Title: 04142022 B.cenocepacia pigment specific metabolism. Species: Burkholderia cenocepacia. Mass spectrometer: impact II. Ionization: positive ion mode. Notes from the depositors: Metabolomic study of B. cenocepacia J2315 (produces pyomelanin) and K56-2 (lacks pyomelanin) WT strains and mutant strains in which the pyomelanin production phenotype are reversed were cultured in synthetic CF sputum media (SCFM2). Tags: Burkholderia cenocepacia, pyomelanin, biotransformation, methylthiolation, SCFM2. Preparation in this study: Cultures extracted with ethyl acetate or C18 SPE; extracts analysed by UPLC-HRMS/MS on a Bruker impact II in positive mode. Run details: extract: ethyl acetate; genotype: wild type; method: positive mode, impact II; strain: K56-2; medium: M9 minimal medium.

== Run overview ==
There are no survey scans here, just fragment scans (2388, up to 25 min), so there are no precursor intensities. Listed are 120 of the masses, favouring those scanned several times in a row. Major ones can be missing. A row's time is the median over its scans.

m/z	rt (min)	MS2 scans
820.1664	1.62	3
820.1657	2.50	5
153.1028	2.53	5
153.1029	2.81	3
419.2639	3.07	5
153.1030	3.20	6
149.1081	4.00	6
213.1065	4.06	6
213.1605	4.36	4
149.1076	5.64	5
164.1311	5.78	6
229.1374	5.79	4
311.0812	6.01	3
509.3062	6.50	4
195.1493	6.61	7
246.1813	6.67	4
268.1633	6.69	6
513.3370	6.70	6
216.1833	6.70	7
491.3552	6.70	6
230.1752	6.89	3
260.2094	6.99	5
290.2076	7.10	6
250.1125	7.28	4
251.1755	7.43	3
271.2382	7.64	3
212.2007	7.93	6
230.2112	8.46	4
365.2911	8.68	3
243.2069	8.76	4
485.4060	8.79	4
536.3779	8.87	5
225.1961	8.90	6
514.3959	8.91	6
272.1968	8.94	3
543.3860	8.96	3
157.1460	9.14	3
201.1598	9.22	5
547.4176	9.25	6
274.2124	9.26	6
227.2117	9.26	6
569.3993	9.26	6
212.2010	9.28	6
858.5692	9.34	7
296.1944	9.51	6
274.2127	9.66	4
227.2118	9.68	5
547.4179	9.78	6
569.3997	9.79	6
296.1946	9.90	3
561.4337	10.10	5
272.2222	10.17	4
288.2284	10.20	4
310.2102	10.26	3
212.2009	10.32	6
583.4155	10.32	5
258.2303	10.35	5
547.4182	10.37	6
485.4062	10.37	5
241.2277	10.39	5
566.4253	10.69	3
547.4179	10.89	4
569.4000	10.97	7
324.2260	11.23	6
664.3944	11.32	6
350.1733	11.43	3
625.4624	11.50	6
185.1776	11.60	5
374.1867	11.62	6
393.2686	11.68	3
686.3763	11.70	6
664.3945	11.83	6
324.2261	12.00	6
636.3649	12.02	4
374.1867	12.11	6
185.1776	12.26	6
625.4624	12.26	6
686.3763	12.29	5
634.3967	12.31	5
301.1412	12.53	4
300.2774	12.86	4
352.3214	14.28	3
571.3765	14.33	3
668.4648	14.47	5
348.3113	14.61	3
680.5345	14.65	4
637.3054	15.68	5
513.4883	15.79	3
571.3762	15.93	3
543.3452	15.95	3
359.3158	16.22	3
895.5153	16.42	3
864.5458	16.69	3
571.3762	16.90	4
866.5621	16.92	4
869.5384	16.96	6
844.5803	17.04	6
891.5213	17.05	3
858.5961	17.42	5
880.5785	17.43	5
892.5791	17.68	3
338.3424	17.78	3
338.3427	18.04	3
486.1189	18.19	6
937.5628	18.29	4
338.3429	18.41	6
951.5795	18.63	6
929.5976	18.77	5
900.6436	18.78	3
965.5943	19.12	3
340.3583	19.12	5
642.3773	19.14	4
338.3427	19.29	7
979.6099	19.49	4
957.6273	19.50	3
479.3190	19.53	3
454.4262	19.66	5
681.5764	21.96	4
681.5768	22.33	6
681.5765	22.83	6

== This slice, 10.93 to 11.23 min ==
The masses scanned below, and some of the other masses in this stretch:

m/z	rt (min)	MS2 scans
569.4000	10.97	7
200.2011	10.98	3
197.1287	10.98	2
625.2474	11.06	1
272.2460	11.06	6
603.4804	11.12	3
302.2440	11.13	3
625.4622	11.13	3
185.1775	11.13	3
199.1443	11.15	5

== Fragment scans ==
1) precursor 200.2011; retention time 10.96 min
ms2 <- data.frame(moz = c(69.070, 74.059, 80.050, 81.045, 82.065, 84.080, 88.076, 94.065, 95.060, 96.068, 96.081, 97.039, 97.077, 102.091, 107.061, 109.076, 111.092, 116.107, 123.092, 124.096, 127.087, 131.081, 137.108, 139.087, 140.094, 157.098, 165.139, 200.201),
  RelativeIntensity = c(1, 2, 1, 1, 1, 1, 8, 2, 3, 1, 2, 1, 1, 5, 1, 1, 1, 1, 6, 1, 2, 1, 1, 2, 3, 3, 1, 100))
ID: [M+H]+ of C12H25NO; probably Dodecanamide, CCCCCCCCCCCC(N)=O or a near isomer.

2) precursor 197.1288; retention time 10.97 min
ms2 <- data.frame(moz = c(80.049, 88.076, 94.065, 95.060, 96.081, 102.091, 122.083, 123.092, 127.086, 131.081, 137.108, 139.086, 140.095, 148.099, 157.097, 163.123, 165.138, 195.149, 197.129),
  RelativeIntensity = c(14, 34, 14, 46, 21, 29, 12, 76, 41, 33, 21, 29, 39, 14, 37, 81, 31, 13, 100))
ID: Ion formula C10H17N2O2+; adduct and structure open.
Peak formulas, by exact mass: m/z 197.129 precursor | m/z 157.097 C7H13N2O2+ (C3H4 lost) | m/z 148.099 C9H12N2+• | m/z 139.086 C7H11N2O+ (C3H6O lost) | m/z 137.108 C8H13N2+ (C2H4O2 lost) | m/z 131.081 C5H11N2O2+ (C5H6 lost) | m/z 127.086 C6H11N2O+ (C4H6O lost) | m/z 123.092 C7H11N2+ (C3H6O2 lost) | m/z 102.091 C5H12NO+ (C5H5NO lost) | m/z 96.081 C6H10N+ (C4H7NO2 lost) | m/z 95.060 C5H7N2+ (C5H10O2 lost) | m/z 94.065 C6H8N+ (C4H9NO2 lost) | m/z 88.076 C4H10NO+ (C6H7NO lost) | m/z 80.049 C5H6N+ (C5H11NO2 lost)

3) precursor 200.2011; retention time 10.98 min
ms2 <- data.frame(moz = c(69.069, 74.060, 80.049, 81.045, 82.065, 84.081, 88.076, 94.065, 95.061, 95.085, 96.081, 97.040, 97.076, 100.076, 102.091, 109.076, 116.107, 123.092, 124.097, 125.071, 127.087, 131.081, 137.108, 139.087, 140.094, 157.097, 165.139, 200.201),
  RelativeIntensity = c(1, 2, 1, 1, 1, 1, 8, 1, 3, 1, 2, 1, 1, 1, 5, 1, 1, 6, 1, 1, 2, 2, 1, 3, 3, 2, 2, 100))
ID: [M+H]+ of C12H25NO; probably Dodecanamide, CCCCCCCCCCCC(N)=O or a near isomer.

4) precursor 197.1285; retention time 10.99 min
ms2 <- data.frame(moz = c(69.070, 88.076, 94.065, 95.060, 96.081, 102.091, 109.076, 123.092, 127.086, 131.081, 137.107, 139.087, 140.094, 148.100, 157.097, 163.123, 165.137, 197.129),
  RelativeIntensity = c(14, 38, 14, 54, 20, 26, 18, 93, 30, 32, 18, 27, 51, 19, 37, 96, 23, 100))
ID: Ion formula C10H17N2O2+; adduct and structure open.
Peak formulas, by exact mass: m/z 197.129 precursor | m/z 157.097 C7H13N2O2+ (C3H4 lost) | m/z 148.100 C9H12N2+• | m/z 139.087 C7H11N2O+ (C3H6O lost) | m/z 137.107 C8H13N2+ (C2H4O2 lost) | m/z 131.081 C5H11N2O2+ (C5H6 lost) | m/z 127.086 C6H11N2O+ (C4H6O lost) | m/z 123.092 C7H11N2+ (C3H6O2 lost) | m/z 109.076 C6H9N2+ (C4H8O2 lost) | m/z 102.091 C5H12NO+ (C5H5NO lost) | m/z 96.081 C6H10N+ (C4H7NO2 lost) | m/z 95.060 C5H7N2+ (C5H10O2 lost) | m/z 94.065 C6H8N+ (C4H9NO2 lost) | m/z 88.076 C4H10NO+ (C6H7NO lost) | m/z 69.070 C5H9+ (C5H8N2O2 lost)

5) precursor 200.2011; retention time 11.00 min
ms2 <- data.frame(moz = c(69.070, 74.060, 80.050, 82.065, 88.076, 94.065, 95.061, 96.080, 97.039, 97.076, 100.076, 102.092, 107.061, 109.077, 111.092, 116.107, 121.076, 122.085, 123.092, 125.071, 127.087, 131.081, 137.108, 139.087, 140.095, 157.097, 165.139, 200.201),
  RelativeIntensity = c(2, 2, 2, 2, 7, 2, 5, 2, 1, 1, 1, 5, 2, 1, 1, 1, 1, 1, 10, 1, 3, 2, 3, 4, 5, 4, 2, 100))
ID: Ion formula C12H26NO+; adduct and structure open.

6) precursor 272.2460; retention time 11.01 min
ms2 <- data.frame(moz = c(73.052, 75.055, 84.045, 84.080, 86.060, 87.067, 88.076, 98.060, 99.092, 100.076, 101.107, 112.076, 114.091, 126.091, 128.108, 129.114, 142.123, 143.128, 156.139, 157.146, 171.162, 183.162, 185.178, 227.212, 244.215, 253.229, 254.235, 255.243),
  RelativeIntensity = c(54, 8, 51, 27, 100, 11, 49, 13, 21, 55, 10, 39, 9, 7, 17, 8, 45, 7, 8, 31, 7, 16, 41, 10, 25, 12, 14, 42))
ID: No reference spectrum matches. No confident formula. Losses from the precursor: H2O to 254.235, C2H4 to 244.215. Small ions: 101.107 C5H13N2+, 99.092 C5H11N2+, 75.055 C2H7N2O+.

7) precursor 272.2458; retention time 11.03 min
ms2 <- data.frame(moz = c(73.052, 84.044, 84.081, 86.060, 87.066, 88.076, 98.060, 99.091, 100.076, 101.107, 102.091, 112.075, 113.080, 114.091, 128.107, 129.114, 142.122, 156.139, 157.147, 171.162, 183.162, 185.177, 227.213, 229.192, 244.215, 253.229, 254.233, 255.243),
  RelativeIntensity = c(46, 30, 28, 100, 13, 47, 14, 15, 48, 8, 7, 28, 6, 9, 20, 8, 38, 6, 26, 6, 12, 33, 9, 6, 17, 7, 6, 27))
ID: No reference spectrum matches. No confident formula. Losses from the precursor: C2H4 to 244.215. Small ions: 101.107 C5H13N2+, 99.091 C5H11N2+.

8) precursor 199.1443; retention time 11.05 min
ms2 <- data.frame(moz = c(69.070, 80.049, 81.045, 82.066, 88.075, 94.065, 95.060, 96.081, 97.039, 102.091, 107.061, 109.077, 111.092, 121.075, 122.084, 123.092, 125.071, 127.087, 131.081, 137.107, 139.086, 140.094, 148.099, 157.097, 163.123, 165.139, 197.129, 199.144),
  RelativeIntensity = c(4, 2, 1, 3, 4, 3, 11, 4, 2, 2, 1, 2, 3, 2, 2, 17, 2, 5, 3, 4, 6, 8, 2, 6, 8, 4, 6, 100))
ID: Ion formula probably C10H19N2O2+.
Peak formulas, by exact mass: m/z 199.144 precursor | m/z 163.123 C10H15N2+ (2 H2O lost) | m/z 157.097 C7H13N2O2+ (C3H6 lost) | m/z 148.099 C9H12N2+• | m/z 139.086 C7H11N2O+ (C3H8O lost) | m/z 137.107 C8H13N2+ (C2H6O2 lost) | m/z 131.081 C5H11N2O2+ (C5H8 lost) | m/z 127.087 C6H11N2O+ (C4H8O lost) | m/z 125.071 C6H9N2O+ (C4H10O lost) | m/z 123.092 C7H11N2+ (C3H8O2 lost) | m/z 122.084 C7H10N2+• | m/z 121.075 C7H9N2+ | m/z 111.092 C6H11N2+ (C4H8O2 lost) | m/z 109.077 C6H9N2+ (C4H10O2 lost) | m/z 107.061 C6H7N2+ | m/z 102.091 C5H12NO+ (C5H7NO lost) | m/z 97.039 C4H5N2O+ (C6H14O lost) | m/z 96.081 C6H10N+ (C4H9NO2 lost) | m/z 95.060 C5H7N2+ (C5H12O2 lost) | m/z 94.065 C6H8N+ (C4H11NO2 lost) | m/z 88.075 C4H10NO+ (C6H9NO lost) | m/z 82.066 C5H8N+ (C5H11NO2 lost) | m/z 81.045 C4H5N2+ (C6H14O2 lost) | m/z 80.049 C5H6N+ (C5H13NO2 lost) | m/z 69.070 C5H9+ (C5H10N2O2 lost)

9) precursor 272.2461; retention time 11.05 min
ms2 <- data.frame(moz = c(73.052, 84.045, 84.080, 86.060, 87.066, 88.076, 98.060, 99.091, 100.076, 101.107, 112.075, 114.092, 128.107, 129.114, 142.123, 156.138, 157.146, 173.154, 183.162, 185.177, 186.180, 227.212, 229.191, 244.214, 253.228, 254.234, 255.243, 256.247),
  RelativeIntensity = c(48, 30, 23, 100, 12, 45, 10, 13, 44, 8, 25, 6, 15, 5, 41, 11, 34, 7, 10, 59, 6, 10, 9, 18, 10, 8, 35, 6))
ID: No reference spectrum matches. No confident formula. Losses from the precursor: C2H4 to 244.214.

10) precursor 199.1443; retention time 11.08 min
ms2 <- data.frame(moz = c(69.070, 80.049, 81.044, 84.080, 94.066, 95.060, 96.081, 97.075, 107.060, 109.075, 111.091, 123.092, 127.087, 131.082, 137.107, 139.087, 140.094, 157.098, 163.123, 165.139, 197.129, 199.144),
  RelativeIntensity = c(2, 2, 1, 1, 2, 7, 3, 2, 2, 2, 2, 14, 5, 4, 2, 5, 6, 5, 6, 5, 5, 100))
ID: Ion formula probably C10H19N2O2+.
Peak formulas, by exact mass: m/z 199.144 precursor | m/z 163.123 C10H15N2+ (2 H2O lost) | m/z 157.098 C7H13N2O2+ (C3H6 lost) | m/z 139.087 C7H11N2O+ (C3H8O lost) | m/z 137.107 C8H13N2+ (C2H6O2 lost) | m/z 131.082 C5H11N2O2+ (C5H8 lost) | m/z 127.087 C6H11N2O+ (C4H8O lost) | m/z 123.092 C7H11N2+ (C3H8O2 lost) | m/z 111.091 C6H11N2+ (C4H8O2 lost) | m/z 109.075 C6H9N2+ (C4H10O2 lost) | m/z 107.060 C6H7N2+ | m/z 97.075 C5H9N2+ (C5H10O2 lost) | m/z 96.081 C6H10N+ (C4H9NO2 lost) | m/z 95.060 C5H7N2+ (C5H12O2 lost) | m/z 94.066 C6H8N+ (C4H11NO2 lost) | m/z 84.080 C5H10N+ (C5H9NO2 lost) | m/z 81.044 C4H5N2+ (C6H14O2 lost) | m/z 80.049 C5H6N+ (C5H13NO2 lost) | m/z 69.070 C5H9+ (C5H10N2O2 lost)

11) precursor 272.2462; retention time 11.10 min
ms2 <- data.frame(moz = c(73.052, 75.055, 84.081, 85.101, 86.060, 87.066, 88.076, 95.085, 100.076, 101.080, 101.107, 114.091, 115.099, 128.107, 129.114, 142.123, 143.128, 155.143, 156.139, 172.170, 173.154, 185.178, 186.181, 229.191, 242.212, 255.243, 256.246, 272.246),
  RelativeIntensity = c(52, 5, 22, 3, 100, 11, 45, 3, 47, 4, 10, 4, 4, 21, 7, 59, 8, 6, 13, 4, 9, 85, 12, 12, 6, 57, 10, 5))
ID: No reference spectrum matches. No confident formula. Small ions: 101.107 C5H13N2+.

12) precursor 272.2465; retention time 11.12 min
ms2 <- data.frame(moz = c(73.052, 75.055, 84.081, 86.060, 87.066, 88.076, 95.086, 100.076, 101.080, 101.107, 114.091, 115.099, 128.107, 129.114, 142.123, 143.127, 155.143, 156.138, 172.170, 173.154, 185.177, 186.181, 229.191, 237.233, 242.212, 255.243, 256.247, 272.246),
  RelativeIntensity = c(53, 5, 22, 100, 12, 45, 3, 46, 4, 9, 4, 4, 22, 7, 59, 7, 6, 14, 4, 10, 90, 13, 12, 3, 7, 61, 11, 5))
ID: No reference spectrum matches. No confident formula.

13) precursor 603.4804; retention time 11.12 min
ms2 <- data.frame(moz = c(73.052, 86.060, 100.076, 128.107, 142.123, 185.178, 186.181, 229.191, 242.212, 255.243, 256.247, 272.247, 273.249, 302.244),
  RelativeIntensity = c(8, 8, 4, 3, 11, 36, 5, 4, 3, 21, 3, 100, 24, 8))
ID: Ion formula probably C30H63N6O6+.
Peak formulas, by exact mass: m/z 302.244 C15H32N3O3+ | m/z 255.243 C15H31N2O+ | m/z 229.191 C12H25N2O2+ | m/z 142.123 C8H16NO+ | m/z 86.060 C4H8NO+
Ranked candidates for C15H31N3O3 [2M+H]+: CCCCCCCCCC(=O)NCC(C(C)C)[N+]([O-])=NO (in silico), p=0.21 | none of these, p=0.79

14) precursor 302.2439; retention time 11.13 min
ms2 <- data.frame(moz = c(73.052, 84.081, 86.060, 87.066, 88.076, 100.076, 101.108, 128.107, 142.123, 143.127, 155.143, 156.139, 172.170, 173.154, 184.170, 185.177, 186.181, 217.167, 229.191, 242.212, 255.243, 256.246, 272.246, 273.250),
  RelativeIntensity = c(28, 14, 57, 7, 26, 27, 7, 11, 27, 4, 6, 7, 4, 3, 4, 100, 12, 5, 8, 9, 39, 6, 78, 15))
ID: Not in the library, but it fragments like Fragin (CCCCCCCC(=O)NCC(C(C)C)[N+]([O-])=NO) offset by +28.0313 = +C2H4. That gives C15H31N3O3 ([M+H]+). Suggests C2H4 more (chain two carbons longer, or two methyls).
Peak formulas, by exact mass: m/z 242.212 C14H28NO2+ (CH4N2O lost) | m/z 229.191 C12H25N2O2+ (C3H7NO lost) | m/z 184.170 C11H22NO+ (C4H10N2O2 lost) | m/z 173.154 C10H21O2+ (C5H11N3O lost) | m/z 172.170 C10H22NO+ (C5H10N2O2 lost) | m/z 156.139 C9H18NO+ (C6H14N2O2 lost) | m/z 155.143 C10H19O+ (C5H13N3O2 lost) | m/z 142.123 C8H16NO+ (C7H16N2O2 lost) | m/z 128.107 C7H14NO+ (C8H18N2O2 lost) | m/z 101.108 C5H13N2+ | m/z 100.076 C5H10NO+ | m/z 88.076 C4H10NO+ | m/z 86.060 C4H8NO+ | m/z 84.081 C5H10N+

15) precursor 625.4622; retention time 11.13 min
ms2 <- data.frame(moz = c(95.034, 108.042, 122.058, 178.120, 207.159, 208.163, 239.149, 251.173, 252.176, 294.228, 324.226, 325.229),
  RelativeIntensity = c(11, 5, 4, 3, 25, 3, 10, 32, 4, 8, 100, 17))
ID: Ion formula probably C30H62N6NaO6+.
Peak formulas, by exact mass: m/z 251.173 C12H24N2NaO2+ | m/z 108.042 C4H7NNaO+ | m/z 95.034 C2H7O4+

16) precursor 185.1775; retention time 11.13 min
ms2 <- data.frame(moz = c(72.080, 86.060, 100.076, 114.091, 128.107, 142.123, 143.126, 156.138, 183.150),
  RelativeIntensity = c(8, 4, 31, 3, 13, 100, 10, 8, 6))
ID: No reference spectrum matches. No confident formula. Small ions: 156.138 C9H18NO+, 72.080 C4H10N+.

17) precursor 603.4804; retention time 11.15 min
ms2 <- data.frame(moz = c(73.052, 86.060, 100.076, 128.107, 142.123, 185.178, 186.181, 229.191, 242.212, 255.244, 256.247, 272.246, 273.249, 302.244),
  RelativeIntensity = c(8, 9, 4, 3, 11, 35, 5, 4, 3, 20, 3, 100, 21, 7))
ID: Ion formula probably C30H63N6O6+.
Peak formulas, by exact mass: m/z 302.244 C15H32N3O3+ | m/z 255.244 C15H31N2O+ | m/z 229.191 C12H25N2O2+ | m/z 142.123 C8H16NO+ | m/z 100.076 C5H10NO+ | m/z 86.060 C4H8NO+
Ranked candidates for C15H31N3O3 [2M+H]+: CCCCCCCCCC(=O)NCC(C(C)C)[N+]([O-])=NO (in silico), p=0.21 | none of these, p=0.79

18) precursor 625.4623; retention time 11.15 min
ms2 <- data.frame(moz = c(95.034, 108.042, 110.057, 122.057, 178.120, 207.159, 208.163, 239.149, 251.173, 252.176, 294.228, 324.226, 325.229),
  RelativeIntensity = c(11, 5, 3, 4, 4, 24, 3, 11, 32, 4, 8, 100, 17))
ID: Ion formula probably C30H62N6NaO6+.
Peak formulas, by exact mass: m/z 251.173 C12H24N2NaO2+ | m/z 122.057 C5H9NNaO+ | m/z 108.042 C4H7NNaO+ | m/z 95.034 C2H7O4+

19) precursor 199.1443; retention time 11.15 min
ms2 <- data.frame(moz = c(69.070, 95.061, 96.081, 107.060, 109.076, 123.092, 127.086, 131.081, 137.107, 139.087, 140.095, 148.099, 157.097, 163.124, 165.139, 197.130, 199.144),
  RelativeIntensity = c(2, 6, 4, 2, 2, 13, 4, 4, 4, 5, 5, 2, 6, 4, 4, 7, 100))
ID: C10H19N2O2+; most likely C10H18N2O2 as [M+H]+. No structure assigned.
Peak formulas, by exact mass: m/z 199.144 precursor | m/z 163.124 C10H15N2+ (2 H2O lost) | m/z 157.097 C7H13N2O2+ (C3H6 lost) | m/z 148.099 C9H12N2+• | m/z 139.087 C7H11N2O+ (C3H8O lost) | m/z 137.107 C8H13N2+ (C2H6O2 lost) | m/z 131.081 C5H11N2O2+ (C5H8 lost) | m/z 127.086 C6H11N2O+ (C4H8O lost) | m/z 123.092 C7H11N2+ (C3H8O2 lost) | m/z 109.076 C6H9N2+ (C4H10O2 lost) | m/z 107.060 C6H7N2+ | m/z 96.081 C6H10N+ (C4H9NO2 lost) | m/z 95.061 C5H7N2+ (C5H12O2 lost) | m/z 69.070 C5H9+ (C5H10N2O2 lost)
Ranked candidates for C10H18N2O2 [M+H]+: Cc1c(C(C)C)n(O)c(C(C)C)[n+]1[O-], p=0.07 | CC1CC(=NO)C(C(C)C)CC1=NO, p=0.04 | none of these, p=0.89

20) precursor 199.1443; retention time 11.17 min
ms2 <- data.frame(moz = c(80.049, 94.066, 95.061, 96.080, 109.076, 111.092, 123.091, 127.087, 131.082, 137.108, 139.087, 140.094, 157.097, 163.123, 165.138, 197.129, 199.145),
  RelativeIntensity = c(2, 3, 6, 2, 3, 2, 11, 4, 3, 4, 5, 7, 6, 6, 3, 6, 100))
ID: Ion formula probably C10H19N2O2+.
Peak formulas, by exact mass: m/z 199.145 precursor | m/z 163.123 C10H15N2+ (2 H2O lost) | m/z 157.097 C7H13N2O2+ (C3H6 lost) | m/z 139.087 C7H11N2O+ (C3H8O lost) | m/z 137.108 C8H13N2+ (C2H6O2 lost) | m/z 131.082 C5H11N2O2+ (C5H8 lost) | m/z 127.087 C6H11N2O+ (C4H8O lost) | m/z 123.091 C7H11N2+ (C3H8O2 lost) | m/z 111.092 C6H11N2+ (C4H8O2 lost) | m/z 109.076 C6H9N2+ (C4H10O2 lost) | m/z 96.080 C6H10N+ (C4H9NO2 lost) | m/z 95.061 C5H7N2+ (C5H12O2 lost) | m/z 94.066 C6H8N+ (C4H11NO2 lost) | m/z 80.049 C5H6N+ (C5H13NO2 lost)

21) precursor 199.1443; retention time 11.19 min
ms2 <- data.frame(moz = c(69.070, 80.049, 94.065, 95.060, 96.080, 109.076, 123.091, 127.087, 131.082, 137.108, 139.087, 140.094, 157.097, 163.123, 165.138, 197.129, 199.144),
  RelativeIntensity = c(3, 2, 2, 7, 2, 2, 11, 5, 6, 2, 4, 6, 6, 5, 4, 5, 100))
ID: Ion formula probably C10H19N2O2+.
Peak formulas, by exact mass: m/z 199.144 precursor | m/z 163.123 C10H15N2+ (2 H2O lost) | m/z 157.097 C7H13N2O2+ (C3H6 lost) | m/z 139.087 C7H11N2O+ (C3H8O lost) | m/z 137.108 C8H13N2+ (C2H6O2 lost) | m/z 131.082 C5H11N2O2+ (C5H8 lost) | m/z 127.087 C6H11N2O+ (C4H8O lost) | m/z 123.091 C7H11N2+ (C3H8O2 lost) | m/z 109.076 C6H9N2+ (C4H10O2 lost) | m/z 96.080 C6H10N+ (C4H9NO2 lost) | m/z 95.060 C5H7N2+ (C5H12O2 lost) | m/z 94.065 C6H8N+ (C4H11NO2 lost) | m/z 80.049 C5H6N+ (C5H13NO2 lost) | m/z 69.070 C5H9+ (C5H10N2O2 lost)

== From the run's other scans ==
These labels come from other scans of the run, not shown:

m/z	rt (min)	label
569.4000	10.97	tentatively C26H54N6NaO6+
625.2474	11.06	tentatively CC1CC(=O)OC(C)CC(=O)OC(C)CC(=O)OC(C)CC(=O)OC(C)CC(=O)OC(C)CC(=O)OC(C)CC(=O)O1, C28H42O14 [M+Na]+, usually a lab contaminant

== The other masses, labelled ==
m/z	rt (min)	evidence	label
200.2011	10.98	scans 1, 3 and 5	likely Dodecanamide or an isomer, C12H25NO [M+H]+, usually a lab contaminant
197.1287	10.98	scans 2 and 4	C10H17N2O2+
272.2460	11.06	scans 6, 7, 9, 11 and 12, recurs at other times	unknown (perhaps background, or a peak's tail)
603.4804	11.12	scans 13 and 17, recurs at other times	tentatively C30H63N6O6+ (perhaps background, or a peak's tail)
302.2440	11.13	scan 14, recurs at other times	probably C15H31N3O3 [M+H]+ (perhaps background, or a peak's tail)
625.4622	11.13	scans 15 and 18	tentatively C30H62N6NaO6+
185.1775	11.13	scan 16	unknown
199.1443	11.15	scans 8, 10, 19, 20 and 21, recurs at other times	probably C10H18N2O2 [M+H]+ (perhaps background, or a peak's tail)